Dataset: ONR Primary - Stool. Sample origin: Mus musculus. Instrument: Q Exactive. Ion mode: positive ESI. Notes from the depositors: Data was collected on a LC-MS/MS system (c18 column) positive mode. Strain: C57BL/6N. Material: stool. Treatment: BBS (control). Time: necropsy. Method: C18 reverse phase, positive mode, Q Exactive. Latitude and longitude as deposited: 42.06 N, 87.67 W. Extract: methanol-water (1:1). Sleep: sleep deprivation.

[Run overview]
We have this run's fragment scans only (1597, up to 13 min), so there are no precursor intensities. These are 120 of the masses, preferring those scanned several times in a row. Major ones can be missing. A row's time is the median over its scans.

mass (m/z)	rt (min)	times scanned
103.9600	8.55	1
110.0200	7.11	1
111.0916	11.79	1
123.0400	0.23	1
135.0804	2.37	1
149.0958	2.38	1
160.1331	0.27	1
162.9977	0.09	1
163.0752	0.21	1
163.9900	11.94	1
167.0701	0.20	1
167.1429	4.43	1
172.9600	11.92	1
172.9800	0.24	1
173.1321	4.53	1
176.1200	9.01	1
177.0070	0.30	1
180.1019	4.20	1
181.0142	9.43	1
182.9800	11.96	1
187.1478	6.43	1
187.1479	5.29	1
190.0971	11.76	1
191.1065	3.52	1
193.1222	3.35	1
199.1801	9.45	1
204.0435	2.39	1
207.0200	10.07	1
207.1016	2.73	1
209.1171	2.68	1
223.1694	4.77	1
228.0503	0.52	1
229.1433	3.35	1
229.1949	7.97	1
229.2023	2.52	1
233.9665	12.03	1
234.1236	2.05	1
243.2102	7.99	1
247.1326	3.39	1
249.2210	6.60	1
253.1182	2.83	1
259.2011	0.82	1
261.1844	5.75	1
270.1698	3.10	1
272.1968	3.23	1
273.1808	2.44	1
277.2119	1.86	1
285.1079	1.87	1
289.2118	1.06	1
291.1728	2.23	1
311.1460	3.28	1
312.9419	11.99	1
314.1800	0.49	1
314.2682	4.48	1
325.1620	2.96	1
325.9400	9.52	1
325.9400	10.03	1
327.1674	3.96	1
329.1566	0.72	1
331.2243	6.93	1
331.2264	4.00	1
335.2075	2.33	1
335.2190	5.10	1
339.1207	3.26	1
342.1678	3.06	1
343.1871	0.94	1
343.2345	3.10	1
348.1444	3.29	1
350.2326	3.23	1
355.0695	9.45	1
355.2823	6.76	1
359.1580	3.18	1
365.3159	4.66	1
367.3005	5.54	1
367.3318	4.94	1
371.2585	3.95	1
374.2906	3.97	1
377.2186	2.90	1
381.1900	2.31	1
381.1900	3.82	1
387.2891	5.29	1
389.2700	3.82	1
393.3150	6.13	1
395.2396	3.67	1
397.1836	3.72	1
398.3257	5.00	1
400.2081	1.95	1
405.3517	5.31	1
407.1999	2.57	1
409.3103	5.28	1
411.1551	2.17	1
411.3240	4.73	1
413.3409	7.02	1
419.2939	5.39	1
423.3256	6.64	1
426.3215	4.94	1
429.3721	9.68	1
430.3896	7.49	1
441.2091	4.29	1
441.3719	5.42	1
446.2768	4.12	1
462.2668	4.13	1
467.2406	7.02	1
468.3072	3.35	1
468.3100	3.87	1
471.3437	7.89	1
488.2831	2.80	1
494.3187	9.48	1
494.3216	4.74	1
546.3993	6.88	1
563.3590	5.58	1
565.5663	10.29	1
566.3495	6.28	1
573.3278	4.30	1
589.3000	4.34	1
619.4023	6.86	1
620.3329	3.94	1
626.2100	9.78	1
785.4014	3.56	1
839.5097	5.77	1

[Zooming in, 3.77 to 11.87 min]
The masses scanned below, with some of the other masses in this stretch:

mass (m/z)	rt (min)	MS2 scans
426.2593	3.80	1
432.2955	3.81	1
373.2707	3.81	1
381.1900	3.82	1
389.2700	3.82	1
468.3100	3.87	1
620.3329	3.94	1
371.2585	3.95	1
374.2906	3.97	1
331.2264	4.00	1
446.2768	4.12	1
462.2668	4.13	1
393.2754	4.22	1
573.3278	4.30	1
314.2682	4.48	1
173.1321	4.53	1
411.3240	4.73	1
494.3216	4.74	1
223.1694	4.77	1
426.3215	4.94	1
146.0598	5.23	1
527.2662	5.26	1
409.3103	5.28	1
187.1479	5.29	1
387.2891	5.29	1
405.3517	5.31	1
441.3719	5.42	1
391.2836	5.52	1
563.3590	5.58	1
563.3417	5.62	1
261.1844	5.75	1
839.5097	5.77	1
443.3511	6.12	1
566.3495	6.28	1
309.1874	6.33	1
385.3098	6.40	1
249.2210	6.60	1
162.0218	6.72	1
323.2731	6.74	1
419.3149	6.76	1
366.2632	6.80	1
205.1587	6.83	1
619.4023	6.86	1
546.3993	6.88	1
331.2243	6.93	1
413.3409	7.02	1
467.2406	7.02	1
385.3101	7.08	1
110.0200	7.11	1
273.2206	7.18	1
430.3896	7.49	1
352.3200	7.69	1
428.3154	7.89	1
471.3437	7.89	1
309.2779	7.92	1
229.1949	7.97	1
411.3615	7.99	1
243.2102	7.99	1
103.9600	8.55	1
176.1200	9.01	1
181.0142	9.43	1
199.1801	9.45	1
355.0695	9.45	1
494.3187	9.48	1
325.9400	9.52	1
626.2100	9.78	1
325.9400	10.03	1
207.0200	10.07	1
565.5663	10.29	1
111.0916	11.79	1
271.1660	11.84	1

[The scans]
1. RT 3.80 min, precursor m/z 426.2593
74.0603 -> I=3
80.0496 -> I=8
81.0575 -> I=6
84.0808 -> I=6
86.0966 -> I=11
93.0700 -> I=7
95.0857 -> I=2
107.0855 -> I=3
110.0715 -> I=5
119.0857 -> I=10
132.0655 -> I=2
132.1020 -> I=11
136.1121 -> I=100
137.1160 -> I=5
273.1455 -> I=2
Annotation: Low-mass fragments fit 136.1121 C9H14N+, 132.1020 C6H14NO2+, 119.0857 C9H11+, 93.0700 C7H9+, 86.0966 C5H12N+, 84.0808 C5H10N+, 80.0496 C5H6N+. Formula candidates: C21H36N3O6+, score 0.37.

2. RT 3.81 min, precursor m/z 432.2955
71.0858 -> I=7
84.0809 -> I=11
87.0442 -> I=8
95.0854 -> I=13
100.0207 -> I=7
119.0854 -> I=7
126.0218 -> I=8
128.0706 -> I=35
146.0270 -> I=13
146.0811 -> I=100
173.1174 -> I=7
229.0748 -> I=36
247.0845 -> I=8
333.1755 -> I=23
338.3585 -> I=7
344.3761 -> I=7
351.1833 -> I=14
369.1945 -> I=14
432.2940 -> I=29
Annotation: Best ion formula, uncertain: C22H42NO7+. This scan alone may not settle the call. Estimated probability 0.72.
Peak assignments:
- 71.0858 = C5H11+
- 84.0809 = C5H10N+
- 87.0442 = C4H7O2+
- 95.0854 = C7H11+
- 119.0854 = C9H11+
- 128.0706 = C6H10NO2+
- 146.0811 = C6H12NO3+
- 173.1174 = C9H17O3+
- 432.2940 = C22H42NO7+ (precursor)

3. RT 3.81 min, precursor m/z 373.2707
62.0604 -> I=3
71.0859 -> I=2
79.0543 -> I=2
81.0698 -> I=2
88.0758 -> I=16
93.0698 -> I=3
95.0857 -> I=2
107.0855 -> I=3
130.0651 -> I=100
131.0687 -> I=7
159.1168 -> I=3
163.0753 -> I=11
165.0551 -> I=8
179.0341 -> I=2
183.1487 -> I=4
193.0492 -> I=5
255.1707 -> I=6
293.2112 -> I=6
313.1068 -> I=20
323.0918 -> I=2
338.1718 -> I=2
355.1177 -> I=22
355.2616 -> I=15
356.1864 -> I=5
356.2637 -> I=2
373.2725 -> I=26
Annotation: Best ion formula, uncertain: C19H37N2O5+. This scan alone may not settle the call. Estimated probability 0.71.
Peak assignments:
- 88.0758 = C4H10NO+
- 130.0651 = C9H8N+
- 163.0753 = C10H11O2+
- 165.0551 = C9H9O3+
- 183.1487 = C10H19N2O+
- 193.0492 = C10H9O4+
- 255.1707 = C13H23N2O3+
- 293.2112 = C18H29O3+
- 373.2725 = C19H37N2O5+ (precursor)

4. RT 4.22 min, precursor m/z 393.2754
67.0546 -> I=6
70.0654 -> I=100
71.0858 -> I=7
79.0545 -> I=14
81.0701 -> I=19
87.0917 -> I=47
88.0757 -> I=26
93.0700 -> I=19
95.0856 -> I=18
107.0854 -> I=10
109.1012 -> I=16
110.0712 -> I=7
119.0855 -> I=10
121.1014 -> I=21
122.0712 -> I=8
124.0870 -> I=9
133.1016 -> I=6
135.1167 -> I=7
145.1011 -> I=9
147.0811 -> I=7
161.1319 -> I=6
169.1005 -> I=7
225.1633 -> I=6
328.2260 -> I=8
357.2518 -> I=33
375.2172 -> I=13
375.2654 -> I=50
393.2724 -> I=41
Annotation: Ion C22H37N2O4+, likely [M+H]+ of C22H36N2O4; structure open. Estimated probability 0.82.
Peak assignments:
- 67.0546 = C5H7+
- 70.0654 = C4H8N+
- 71.0858 = C5H11+
- 79.0545 = C6H7+
- 81.0701 = C6H9+
- 87.0917 = C4H11N2+
- 88.0757 = C4H10NO+
- 93.0700 = C7H9+
- 95.0856 = C7H11+
- 107.0854 = C8H11+
- 109.1012 = C8H13+
- 119.0855 = C9H11+
- 121.1014 = C9H13+
- 133.1016 = C10H13+
- 135.1167 = C10H15+
- 145.1011 = C11H13+
- 147.0811 = C10H11O+
- 161.1319 = C12H17+
- 169.1005 = C13H13+
- 328.2260 = C21H30NO2+
- 375.2654 = C22H35N2O3+ (H2O lost)
- 393.2724 = C22H37N2O4+ (precursor)

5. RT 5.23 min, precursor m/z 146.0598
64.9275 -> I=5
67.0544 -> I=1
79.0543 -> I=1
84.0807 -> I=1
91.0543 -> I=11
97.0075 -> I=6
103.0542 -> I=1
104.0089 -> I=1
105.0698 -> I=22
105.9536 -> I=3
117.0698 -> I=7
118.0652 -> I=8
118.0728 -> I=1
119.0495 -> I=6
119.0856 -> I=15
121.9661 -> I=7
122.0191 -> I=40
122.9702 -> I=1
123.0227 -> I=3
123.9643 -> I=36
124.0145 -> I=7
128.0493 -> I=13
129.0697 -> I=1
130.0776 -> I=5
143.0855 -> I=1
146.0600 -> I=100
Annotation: Ion formula C9H8NO+; adduct and structure open.

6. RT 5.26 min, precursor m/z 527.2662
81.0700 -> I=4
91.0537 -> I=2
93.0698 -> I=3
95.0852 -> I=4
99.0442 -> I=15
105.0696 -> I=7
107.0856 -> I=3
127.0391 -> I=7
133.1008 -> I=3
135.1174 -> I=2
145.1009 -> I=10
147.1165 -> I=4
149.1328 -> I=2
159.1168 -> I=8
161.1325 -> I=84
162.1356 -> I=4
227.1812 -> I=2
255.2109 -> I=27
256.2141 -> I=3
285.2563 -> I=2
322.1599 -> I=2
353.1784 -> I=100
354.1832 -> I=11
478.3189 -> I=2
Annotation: Low-mass fragments fit 161.1325 C12H17+, 159.1168 C12H15+, 145.1009 C11H13+, 127.0391 C6H7O3+, 105.0696 C8H9+, 99.0442 C5H7O2+.

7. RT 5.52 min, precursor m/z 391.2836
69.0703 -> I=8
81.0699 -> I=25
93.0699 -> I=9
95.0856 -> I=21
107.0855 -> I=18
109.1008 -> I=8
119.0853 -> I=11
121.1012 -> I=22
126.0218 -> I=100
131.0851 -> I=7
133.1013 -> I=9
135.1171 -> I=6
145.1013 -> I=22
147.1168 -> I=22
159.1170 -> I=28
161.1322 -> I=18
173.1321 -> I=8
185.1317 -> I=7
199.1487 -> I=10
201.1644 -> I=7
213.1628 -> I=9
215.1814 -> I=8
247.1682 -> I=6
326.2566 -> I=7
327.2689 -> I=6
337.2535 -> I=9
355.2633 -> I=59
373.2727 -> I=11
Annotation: Best ion formula, uncertain: C24H39O4+. Estimated probability 0.88. Likely class: Steroids and steroid derivatives.
Peak assignments:
- 69.0703 = C5H9+
- 81.0699 = C6H9+
- 93.0699 = C7H9+
- 95.0856 = C7H11+
- 107.0855 = C8H11+
- 109.1008 = C8H13+
- 119.0853 = C9H11+
- 121.1012 = C9H13+
- 131.0851 = C10H11+
- 133.1013 = C10H13+
- 135.1171 = C10H15+
- 145.1013 = C11H13+
- 147.1168 = C11H15+
- 159.1170 = C12H15+
- 161.1322 = C12H17+
- 173.1321 = C13H17+
- 185.1317 = C14H17+
- 199.1487 = C15H19+
- 201.1644 = C15H21+
- 213.1628 = C16H21+
- 247.1682 = C16H23O2+
- 327.2689 = C23H35O+ (CH2O2 + H2O lost)
- 337.2535 = C24H33O+ (3 H2O lost)
- 355.2633 = C24H35O2+ (2 H2O lost)
- 373.2727 = C24H37O3+ (H2O lost)

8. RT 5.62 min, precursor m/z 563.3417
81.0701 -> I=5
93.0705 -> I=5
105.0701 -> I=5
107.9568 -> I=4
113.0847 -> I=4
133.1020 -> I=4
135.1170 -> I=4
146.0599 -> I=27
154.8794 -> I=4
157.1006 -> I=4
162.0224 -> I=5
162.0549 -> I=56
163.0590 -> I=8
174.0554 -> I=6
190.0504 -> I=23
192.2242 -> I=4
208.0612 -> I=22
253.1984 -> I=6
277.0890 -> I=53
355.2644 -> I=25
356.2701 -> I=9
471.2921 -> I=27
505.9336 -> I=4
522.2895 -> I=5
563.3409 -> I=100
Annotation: Low-mass fragments fit 157.1006 C12H13+, 135.1170 C10H15+, 105.0701 C8H9+, 93.0705 C7H9+, 81.0701 C6H9+.

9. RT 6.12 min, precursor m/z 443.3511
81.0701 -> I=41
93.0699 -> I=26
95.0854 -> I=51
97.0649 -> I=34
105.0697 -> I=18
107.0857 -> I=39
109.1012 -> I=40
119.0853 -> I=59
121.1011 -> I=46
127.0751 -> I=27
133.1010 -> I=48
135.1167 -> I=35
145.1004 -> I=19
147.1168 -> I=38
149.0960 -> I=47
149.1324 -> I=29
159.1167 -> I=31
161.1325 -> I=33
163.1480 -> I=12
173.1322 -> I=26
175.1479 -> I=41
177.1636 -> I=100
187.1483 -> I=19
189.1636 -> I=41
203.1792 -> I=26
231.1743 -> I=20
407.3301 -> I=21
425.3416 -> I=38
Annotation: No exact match. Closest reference: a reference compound, CC(=CCCC(C)C1CCC2(C)C3=CCC4C(C)(C)C(=O)CCC4(C)C3CCC12C)C(=O)O ([M+H]+ 455.3520), shifted by -12.0000 (-C). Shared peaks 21, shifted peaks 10. Ion C29H47O3+, neutral C29H46O3. The scaffold is a hypothesis.
Peak assignments:
- 81.0701 = C6H9+
- 93.0699 = C7H9+
- 95.0854 = C7H11+
- 105.0697 = C8H9+
- 107.0857 = C8H11+
- 109.1012 = C8H13+
- 119.0853 = C9H11+
- 121.1011 = C9H13+
- 133.1010 = C10H13+
- 135.1167 = C10H15+
- 145.1004 = C11H13+
- 147.1168 = C11H15+
- 149.0960 = C10H13O+
- 149.1324 = C11H17+
- 159.1167 = C12H15+
- 161.1325 = C12H17+
- 163.1480 = C12H19+
- 173.1322 = C13H17+
- 175.1479 = C13H19+
- 177.1636 = C13H21+
- 187.1483 = C14H19+
- 189.1636 = C14H21+
- 203.1792 = C15H23+
- 425.3416 = C29H45O2+ (H2O lost)

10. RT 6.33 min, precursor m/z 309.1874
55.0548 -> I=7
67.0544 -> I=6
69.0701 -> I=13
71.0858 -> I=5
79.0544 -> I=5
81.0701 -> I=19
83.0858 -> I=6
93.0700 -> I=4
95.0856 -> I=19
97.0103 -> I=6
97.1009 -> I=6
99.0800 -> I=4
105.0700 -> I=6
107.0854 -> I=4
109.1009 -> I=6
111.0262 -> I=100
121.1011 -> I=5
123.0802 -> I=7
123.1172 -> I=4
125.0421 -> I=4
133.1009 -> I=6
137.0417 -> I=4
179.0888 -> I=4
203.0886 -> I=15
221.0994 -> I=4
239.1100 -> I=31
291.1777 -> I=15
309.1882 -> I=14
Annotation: Formula only (level 4): ion C18H29O2S+; adduct uncertain.
Peak assignments:
- 55.0548 = C4H7+
- 67.0544 = C5H7+
- 69.0701 = C5H9+
- 71.0858 = C5H11+
- 79.0544 = C6H7+
- 81.0701 = C6H9+
- 83.0858 = C6H11+
- 93.0700 = C7H9+
- 95.0856 = C7H11+
- 97.0103 = C5H5S+
- 97.1009 = C7H13+
- 99.0800 = C6H11O+
- 105.0700 = C8H9+
- 107.0854 = C8H11+
- 109.1009 = C8H13+
- 111.0262 = C6H7S+
- 121.1011 = C9H13+
- 123.0802 = C8H11O+
- 133.1009 = C10H13+
- 137.0417 = C8H9S+
- 239.1100 = C13H19O2S+ (C5H10 lost)
- 291.1777 = C18H27OS+ (H2O lost)
- 309.1882 = C18H29O2S+ (precursor)

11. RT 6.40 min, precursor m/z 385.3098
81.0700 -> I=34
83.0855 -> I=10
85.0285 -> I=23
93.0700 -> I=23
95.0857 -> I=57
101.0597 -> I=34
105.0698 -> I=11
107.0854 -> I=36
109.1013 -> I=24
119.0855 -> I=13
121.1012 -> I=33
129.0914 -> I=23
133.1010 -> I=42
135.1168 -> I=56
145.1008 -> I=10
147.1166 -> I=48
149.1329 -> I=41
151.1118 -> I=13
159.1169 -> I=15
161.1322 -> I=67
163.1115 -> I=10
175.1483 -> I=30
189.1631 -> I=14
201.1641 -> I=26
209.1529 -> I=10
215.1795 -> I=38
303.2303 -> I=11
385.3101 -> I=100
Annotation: Ion formula C26H41O2+; adduct and structure open. Estimated probability 1.00. Likely class: Steroids and steroid derivatives.
Peak assignments:
- 81.0700 = C6H9+
- 83.0855 = C6H11+
- 85.0285 = C4H5O2+
- 93.0700 = C7H9+
- 95.0857 = C7H11+
- 101.0597 = C5H9O2+
- 105.0698 = C8H9+
- 107.0854 = C8H11+
- 109.1013 = C8H13+
- 119.0855 = C9H11+
- 121.1012 = C9H13+
- 129.0914 = C7H13O2+
- 133.1010 = C10H13+
- 135.1168 = C10H15+
- 145.1008 = C11H13+
- 147.1166 = C11H15+
- 149.1329 = C11H17+
- 151.1118 = C10H15O+
- 159.1169 = C12H15+
- 161.1322 = C12H17+
- 163.1115 = C11H15O+
- 175.1483 = C13H19+
- 189.1631 = C14H21+
- 201.1641 = C15H21+
- 209.1529 = C13H21O2+
- 215.1795 = C16H23+
- 303.2303 = C20H31O2+ (C6H10 lost)
- 385.3101 = C26H41O2+ (precursor)

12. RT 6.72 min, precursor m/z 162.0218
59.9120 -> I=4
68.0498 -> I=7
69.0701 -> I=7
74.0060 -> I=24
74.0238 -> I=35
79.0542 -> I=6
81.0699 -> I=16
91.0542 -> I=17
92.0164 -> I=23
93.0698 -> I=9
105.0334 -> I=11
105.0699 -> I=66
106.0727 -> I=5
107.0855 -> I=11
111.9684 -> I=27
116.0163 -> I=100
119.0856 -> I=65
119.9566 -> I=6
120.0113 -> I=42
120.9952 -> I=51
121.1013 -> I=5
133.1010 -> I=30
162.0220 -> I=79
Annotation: Ion formula C5H8NO3S+; adduct and structure open. Estimated probability 0.99. Likely class: Carboxylic acids and derivatives.
Peak assignments:
- 68.0498 = C4H6N+ (CH2O3S lost)
- 74.0060 = C2H4NS+ (C3H4O3 lost)
- 74.0238 = C2H4NO2+ (C3H4OS lost)
- 92.0164 = C2H6NOS+ (C3H2O2 lost)
- 116.0163 = C4H6NOS+ (CH2O2 lost)
- 120.0113 = C3H6NO2S+ (C2H2O lost)
- 120.9952 = C3H5O3S+ (C2H3N lost)
- 162.0220 = C5H8NO3S+ (precursor)

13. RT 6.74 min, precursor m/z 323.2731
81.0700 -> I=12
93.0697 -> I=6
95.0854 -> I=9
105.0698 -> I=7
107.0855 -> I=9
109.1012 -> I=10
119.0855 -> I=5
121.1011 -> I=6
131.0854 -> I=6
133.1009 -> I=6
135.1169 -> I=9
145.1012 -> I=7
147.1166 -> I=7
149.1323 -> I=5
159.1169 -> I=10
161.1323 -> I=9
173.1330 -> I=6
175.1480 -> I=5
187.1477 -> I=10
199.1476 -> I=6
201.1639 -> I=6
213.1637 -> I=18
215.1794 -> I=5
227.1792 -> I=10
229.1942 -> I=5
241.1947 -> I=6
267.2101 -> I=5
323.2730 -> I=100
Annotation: Ion formula C24H35+; adduct and structure open. Estimated probability 0.94.
Peak assignments:
- 81.0700 = C6H9+
- 93.0697 = C7H9+
- 95.0854 = C7H11+
- 105.0698 = C8H9+
- 107.0855 = C8H11+
- 109.1012 = C8H13+
- 119.0855 = C9H11+
- 121.1011 = C9H13+
- 131.0854 = C10H11+
- 133.1009 = C10H13+
- 135.1169 = C10H15+
- 145.1012 = C11H13+
- 147.1166 = C11H15+
- 149.1323 = C11H17+
- 159.1169 = C12H15+
- 161.1323 = C12H17+
- 173.1330 = C13H17+
- 175.1480 = C13H19+
- 187.1477 = C14H19+
- 199.1476 = C15H19+
- 201.1639 = C15H21+
- 213.1637 = C16H21+
- 215.1794 = C16H23+
- 227.1792 = C17H23+ (C7H12 lost)
- 229.1942 = C17H25+ (C7H10 lost)
- 241.1947 = C18H25+ (C6H10 lost)
- 267.2101 = C20H27+ (C4H8 lost)
- 323.2730 = C24H35+ (precursor)

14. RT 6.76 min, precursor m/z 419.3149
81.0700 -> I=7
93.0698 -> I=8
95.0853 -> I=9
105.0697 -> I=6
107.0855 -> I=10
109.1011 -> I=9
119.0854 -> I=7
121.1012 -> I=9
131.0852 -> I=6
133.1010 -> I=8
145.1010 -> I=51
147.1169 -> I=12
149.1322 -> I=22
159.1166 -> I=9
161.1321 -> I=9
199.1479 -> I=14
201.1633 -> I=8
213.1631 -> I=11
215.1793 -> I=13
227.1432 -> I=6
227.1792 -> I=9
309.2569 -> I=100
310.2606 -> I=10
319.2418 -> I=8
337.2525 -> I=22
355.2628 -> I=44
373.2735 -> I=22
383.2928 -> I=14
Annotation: Ion formula C26H43O4+; adduct and structure open. Estimated probability 1.00.
Peak assignments:
- 81.0700 = C6H9+
- 93.0698 = C7H9+
- 95.0853 = C7H11+
- 105.0697 = C8H9+
- 107.0855 = C8H11+
- 109.1011 = C8H13+
- 119.0854 = C9H11+
- 121.1012 = C9H13+
- 131.0852 = C10H11+
- 133.1010 = C10H13+
- 145.1010 = C11H13+
- 147.1169 = C11H15+
- 149.1322 = C11H17+
- 159.1166 = C12H15+
- 161.1321 = C12H17+
- 199.1479 = C15H19+
- 201.1633 = C15H21+
- 213.1631 = C16H21+
- 215.1793 = C16H23+
- 227.1432 = C16H19O+
- 227.1792 = C17H23+
- 309.2569 = C23H33+
- 319.2418 = C24H31+
- 337.2525 = C24H33O+
- 355.2628 = C24H35O2+
- 373.2735 = C24H37O3+ (C2H6O lost)
- 383.2928 = C26H39O2+ (2 H2O lost)

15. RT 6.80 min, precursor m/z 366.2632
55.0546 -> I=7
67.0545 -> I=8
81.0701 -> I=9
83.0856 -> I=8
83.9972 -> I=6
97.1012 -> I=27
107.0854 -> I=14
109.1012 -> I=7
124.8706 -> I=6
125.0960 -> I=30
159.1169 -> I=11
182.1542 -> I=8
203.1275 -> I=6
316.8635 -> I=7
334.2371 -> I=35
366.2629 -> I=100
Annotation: Ion formula C21H36NO4+; adduct and structure open. This scan alone may not settle the call. Estimated probability 0.96.
Peak assignments:
- 55.0546 = C4H7+
- 67.0545 = C5H7+
- 81.0701 = C6H9+
- 83.0856 = C6H11+
- 97.1012 = C7H13+
- 107.0854 = C8H11+
- 109.1012 = C8H13+
- 125.0960 = C8H13O+
- 159.1169 = C12H15+
- 182.1542 = C11H20NO+
- 203.1275 = C10H19O4+
- 334.2371 = C20H32NO3+ (CH4O lost)
- 366.2629 = C21H36NO4+ (precursor)

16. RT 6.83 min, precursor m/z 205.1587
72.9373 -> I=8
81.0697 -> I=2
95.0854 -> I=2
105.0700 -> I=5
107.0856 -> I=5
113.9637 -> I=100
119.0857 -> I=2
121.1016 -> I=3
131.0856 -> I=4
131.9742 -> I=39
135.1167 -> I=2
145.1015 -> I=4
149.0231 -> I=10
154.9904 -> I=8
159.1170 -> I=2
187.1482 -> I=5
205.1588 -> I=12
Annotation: Ion formula C14H21O+; adduct and structure open. Much of the strong signal is not assigned to this ion.

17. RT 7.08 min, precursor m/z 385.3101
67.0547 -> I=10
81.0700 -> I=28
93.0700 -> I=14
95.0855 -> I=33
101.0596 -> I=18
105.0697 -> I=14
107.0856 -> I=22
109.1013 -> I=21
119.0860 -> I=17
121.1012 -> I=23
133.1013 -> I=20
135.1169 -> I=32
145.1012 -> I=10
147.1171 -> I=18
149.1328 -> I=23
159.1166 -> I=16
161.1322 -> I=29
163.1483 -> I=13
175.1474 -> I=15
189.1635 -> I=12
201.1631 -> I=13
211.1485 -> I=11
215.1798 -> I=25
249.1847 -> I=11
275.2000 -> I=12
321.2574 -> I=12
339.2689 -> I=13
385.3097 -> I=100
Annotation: Ion formula C26H41O2+; adduct and structure open. Estimated probability 1.00.
Peak assignments:
- 67.0547 = C5H7+
- 81.0700 = C6H9+
- 93.0700 = C7H9+
- 95.0855 = C7H11+
- 101.0596 = C5H9O2+
- 105.0697 = C8H9+
- 107.0856 = C8H11+
- 109.1013 = C8H13+
- 119.0860 = C9H11+
- 121.1012 = C9H13+
- 133.1013 = C10H13+
- 135.1169 = C10H15+
- 145.1012 = C11H13+
- 147.1171 = C11H15+
- 149.1328 = C11H17+
- 159.1166 = C12H15+
- 161.1322 = C12H17+
- 163.1483 = C12H19+
- 175.1474 = C13H19+
- 189.1635 = C14H21+
- 201.1631 = C15H21+
- 211.1485 = C16H19+
- 215.1798 = C16H23+
- 249.1847 = C16H25O2+
- 275.2000 = C18H27O2+
- 321.2574 = C24H33+
- 339.2689 = C24H35O+ (C2H6O lost)
- 385.3097 = C26H41O2+ (precursor)

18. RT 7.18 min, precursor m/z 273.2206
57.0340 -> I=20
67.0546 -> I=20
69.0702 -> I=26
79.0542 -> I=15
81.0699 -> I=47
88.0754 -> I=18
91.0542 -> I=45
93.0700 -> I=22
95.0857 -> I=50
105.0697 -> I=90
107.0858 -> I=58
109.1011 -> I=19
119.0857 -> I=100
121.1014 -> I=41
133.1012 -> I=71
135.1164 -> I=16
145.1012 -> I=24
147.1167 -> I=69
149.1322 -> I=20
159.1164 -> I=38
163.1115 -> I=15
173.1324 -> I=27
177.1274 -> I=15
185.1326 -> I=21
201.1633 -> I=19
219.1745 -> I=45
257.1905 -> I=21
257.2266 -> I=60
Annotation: Ion formula C19H29O+; adduct and structure open. Estimated probability 1.00.
Peak assignments:
- 57.0340 = C3H5O+
- 67.0546 = C5H7+
- 69.0702 = C5H9+
- 79.0542 = C6H7+
- 81.0699 = C6H9+
- 91.0542 = C7H7+
- 93.0700 = C7H9+
- 95.0857 = C7H11+
- 105.0697 = C8H9+
- 107.0858 = C8H11+
- 109.1011 = C8H13+
- 119.0857 = C9H11+
- 121.1014 = C9H13+
- 133.1012 = C10H13+
- 135.1164 = C10H15+
- 145.1012 = C11H13+
- 147.1167 = C11H15+
- 149.1322 = C11H17+
- 159.1164 = C12H15+
- 163.1115 = C11H15O+
- 173.1324 = C13H17+
- 177.1274 = C12H17O+ (C7H12 lost)
- 185.1326 = C14H17+ (C5H12O lost)
- 201.1633 = C15H21+ (C4H8O lost)
- 219.1745 = C15H23O+ (C4H6 lost)
- 257.1905 = C18H25O+ (CH4 lost)

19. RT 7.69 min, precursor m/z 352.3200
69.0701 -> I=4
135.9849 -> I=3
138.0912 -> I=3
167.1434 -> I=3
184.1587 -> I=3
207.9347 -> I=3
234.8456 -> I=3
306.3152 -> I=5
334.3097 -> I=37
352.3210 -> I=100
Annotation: Ion formula C22H42NO2+; adduct and structure open. Estimated probability 0.94.
Peak assignments:
- 69.0701 = C5H9+
- 138.0912 = C8H12NO+
- 167.1434 = C11H19O+
- 306.3152 = C21H40N+ (CH2O2 lost)
- 334.3097 = C22H40NO+ (H2O lost)
- 352.3210 = C22H42NO2+ (precursor)

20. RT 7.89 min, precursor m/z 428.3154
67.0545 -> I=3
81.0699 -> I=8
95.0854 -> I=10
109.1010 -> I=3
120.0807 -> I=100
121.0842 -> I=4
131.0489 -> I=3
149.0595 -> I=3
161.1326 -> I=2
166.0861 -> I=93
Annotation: FA 18:2 amide of phenylalanine, C27H41NO3, [M+H]+ (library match). Compound class: N-acyl amide.
Peak assignments:
- 67.0545 = C5H7+
- 81.0699 = C6H9+
- 95.0854 = C7H11+
- 109.1010 = C8H13+
- 120.0807 = C8H10N+
- 131.0489 = C9H7O+
- 149.0595 = C9H9O2+
- 161.1326 = C12H17+
- 166.0861 = C9H12NO2+

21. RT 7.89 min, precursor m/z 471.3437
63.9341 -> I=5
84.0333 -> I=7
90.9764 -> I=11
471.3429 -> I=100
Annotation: Best ion formula, uncertain: C28H48NaO4+.

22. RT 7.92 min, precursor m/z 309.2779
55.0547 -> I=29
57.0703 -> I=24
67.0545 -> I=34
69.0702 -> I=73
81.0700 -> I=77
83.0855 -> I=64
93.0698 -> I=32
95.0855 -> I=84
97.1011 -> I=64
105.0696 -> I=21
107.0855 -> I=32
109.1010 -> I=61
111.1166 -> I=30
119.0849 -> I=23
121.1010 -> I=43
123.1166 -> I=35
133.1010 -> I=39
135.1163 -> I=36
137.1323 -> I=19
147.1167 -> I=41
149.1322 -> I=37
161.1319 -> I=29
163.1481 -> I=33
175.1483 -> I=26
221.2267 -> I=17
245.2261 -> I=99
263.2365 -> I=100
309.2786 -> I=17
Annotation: Lipid FA 18:2 ethyl ester (C20H36O2, [M+H]+), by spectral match. Double-bond position and branching are not determined. (fatty acid ester).
Peak assignments:
- 81.0700 = C6H9+
- 83.0855 = C6H11+
- 93.0698 = C7H9+
- 95.0855 = C7H11+
- 97.1011 = C7H13+
- 105.0696 = C8H9+
- 107.0855 = C8H11+
- 109.1010 = C8H13+
- 111.1166 = C8H15+
- 119.0849 = C9H11+
- 121.1010 = C9H13+
- 123.1166 = C9H15+
- 133.1010 = C10H13+
- 135.1163 = C10H15+
- 137.1323 = C10H17+
- 147.1167 = C11H15+
- 149.1322 = C11H17+
- 161.1319 = C12H17+
- 163.1481 = C12H19+
- 221.2267 = C16H29+ (C4H8O2 lost)
- 245.2261 = C18H29+
- 263.2365 = C18H31O+ (C2H6O lost)
- 309.2786 = C20H37O2+ (precursor)

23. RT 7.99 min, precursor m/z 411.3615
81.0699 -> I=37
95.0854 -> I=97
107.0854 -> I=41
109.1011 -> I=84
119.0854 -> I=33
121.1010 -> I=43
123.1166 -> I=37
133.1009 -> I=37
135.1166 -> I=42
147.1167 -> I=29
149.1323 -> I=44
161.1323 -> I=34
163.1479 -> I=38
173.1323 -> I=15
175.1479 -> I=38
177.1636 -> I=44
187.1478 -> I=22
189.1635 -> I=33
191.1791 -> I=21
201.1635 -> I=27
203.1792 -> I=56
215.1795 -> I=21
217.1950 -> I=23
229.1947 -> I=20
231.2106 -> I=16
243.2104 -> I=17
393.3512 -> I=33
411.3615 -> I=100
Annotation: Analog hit: Beta-Boswellic acid | CC1CCC2(C)CCC3(C)C(=CCC4C5(C)CCC(O)C(C)(C(=O)O)C5CCC43C)C2C1C | [M+H-H2O]+ | delta -27.9949 | -CO. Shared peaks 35, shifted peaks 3. That gives C29H47O+. The formula is firmer than the structure.
Peak assignments:
- 81.0699 = C6H9+
- 95.0854 = C7H11+
- 107.0854 = C8H11+
- 109.1011 = C8H13+
- 119.0854 = C9H11+
- 121.1010 = C9H13+
- 123.1166 = C9H15+
- 133.1009 = C10H13+
- 135.1166 = C10H15+
- 147.1167 = C11H15+
- 149.1323 = C11H17+
- 161.1323 = C12H17+
- 163.1479 = C12H19+
- 173.1323 = C13H17+
- 175.1479 = C13H19+
- 177.1636 = C13H21+
- 187.1478 = C14H19+
- 189.1635 = C14H21+
- 191.1791 = C14H23+
- 201.1635 = C15H21+
- 203.1792 = C15H23+
- 215.1795 = C16H23+
- 217.1950 = C16H25+
- 231.2106 = C17H27+
- 411.3615 = C29H47O+ (precursor)

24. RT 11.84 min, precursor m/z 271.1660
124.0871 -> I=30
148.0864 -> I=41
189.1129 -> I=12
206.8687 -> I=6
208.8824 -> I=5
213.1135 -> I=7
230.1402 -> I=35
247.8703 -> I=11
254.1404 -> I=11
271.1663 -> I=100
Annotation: Best ion formula, uncertain: C14H19N6+. Estimated probability 0.58.
Peak assignments:
- 124.0871 = C6H10N3+
- 148.0864 = C8H10N3+
- 189.1129 = C10H13N4+ (C4H6N2 lost)
- 213.1135 = C12H13N4+ (C2H6N2 lost)
- 230.1402 = C12H16N5+ (C2H3N lost)
- 254.1404 = C14H16N5+ (NH3 lost)
- 271.1663 = C14H19N6+ (precursor)

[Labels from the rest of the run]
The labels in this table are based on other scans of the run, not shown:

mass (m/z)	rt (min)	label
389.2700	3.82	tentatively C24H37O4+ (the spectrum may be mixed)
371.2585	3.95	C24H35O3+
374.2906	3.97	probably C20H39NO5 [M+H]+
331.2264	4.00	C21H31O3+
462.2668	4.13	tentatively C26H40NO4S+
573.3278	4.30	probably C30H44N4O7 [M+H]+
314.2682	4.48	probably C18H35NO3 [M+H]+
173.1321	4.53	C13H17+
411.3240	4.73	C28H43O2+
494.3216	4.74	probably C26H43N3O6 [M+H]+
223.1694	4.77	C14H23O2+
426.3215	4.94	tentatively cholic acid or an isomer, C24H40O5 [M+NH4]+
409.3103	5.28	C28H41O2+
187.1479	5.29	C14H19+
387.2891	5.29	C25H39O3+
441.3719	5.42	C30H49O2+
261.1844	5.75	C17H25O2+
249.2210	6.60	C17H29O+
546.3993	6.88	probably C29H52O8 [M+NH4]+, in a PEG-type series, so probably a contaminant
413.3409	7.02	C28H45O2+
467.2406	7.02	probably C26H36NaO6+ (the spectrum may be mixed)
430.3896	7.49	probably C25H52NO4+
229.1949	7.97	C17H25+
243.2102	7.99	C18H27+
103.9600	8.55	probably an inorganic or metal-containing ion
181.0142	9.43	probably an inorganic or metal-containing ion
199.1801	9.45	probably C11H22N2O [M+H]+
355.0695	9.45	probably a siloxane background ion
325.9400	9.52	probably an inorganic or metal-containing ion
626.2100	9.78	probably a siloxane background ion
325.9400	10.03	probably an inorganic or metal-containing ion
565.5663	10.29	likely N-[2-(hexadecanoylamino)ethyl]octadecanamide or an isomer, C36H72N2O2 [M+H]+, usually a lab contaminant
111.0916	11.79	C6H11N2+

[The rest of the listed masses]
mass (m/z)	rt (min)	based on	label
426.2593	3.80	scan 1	unassigned
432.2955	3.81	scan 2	tentatively C22H42NO7+
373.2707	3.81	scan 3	tentatively C19H37N2O5+
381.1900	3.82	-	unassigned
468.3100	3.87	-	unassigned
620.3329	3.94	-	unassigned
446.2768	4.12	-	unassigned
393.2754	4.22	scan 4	probably C22H36N2O4 [M+H]+
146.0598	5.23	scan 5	probably C9H8NO+
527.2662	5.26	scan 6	unassigned
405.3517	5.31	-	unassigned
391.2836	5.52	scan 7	tentatively C24H39O4+
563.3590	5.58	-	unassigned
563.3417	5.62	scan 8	unassigned
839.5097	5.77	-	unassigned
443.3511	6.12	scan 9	probably C29H46O3 [M+H]+
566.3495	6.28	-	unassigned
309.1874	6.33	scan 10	C18H29O2S+
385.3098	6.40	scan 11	C26H41O2+
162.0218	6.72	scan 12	C5H8NO3S+
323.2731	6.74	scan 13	C24H35+
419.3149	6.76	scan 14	C26H43O4+
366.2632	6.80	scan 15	probably C21H36NO4+
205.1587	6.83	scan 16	probably C14H21O+ (the spectrum may be mixed)
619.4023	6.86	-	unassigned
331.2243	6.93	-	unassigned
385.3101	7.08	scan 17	C26H41O2+
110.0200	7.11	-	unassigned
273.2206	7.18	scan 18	C19H29O+
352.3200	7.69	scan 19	C22H42NO2+
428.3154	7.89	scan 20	putatively FA 18:2 amide of phenylalanine, C27H41NO3 [M+H]+
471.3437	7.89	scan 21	tentatively C28H48NaO4+
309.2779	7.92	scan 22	putatively FA 18:2 ethyl ester, C20H36O2 [M+H]+
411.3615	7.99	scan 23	C29H47O+
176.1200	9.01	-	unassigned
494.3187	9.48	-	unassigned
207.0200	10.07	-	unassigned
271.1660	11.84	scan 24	tentatively C14H19N6+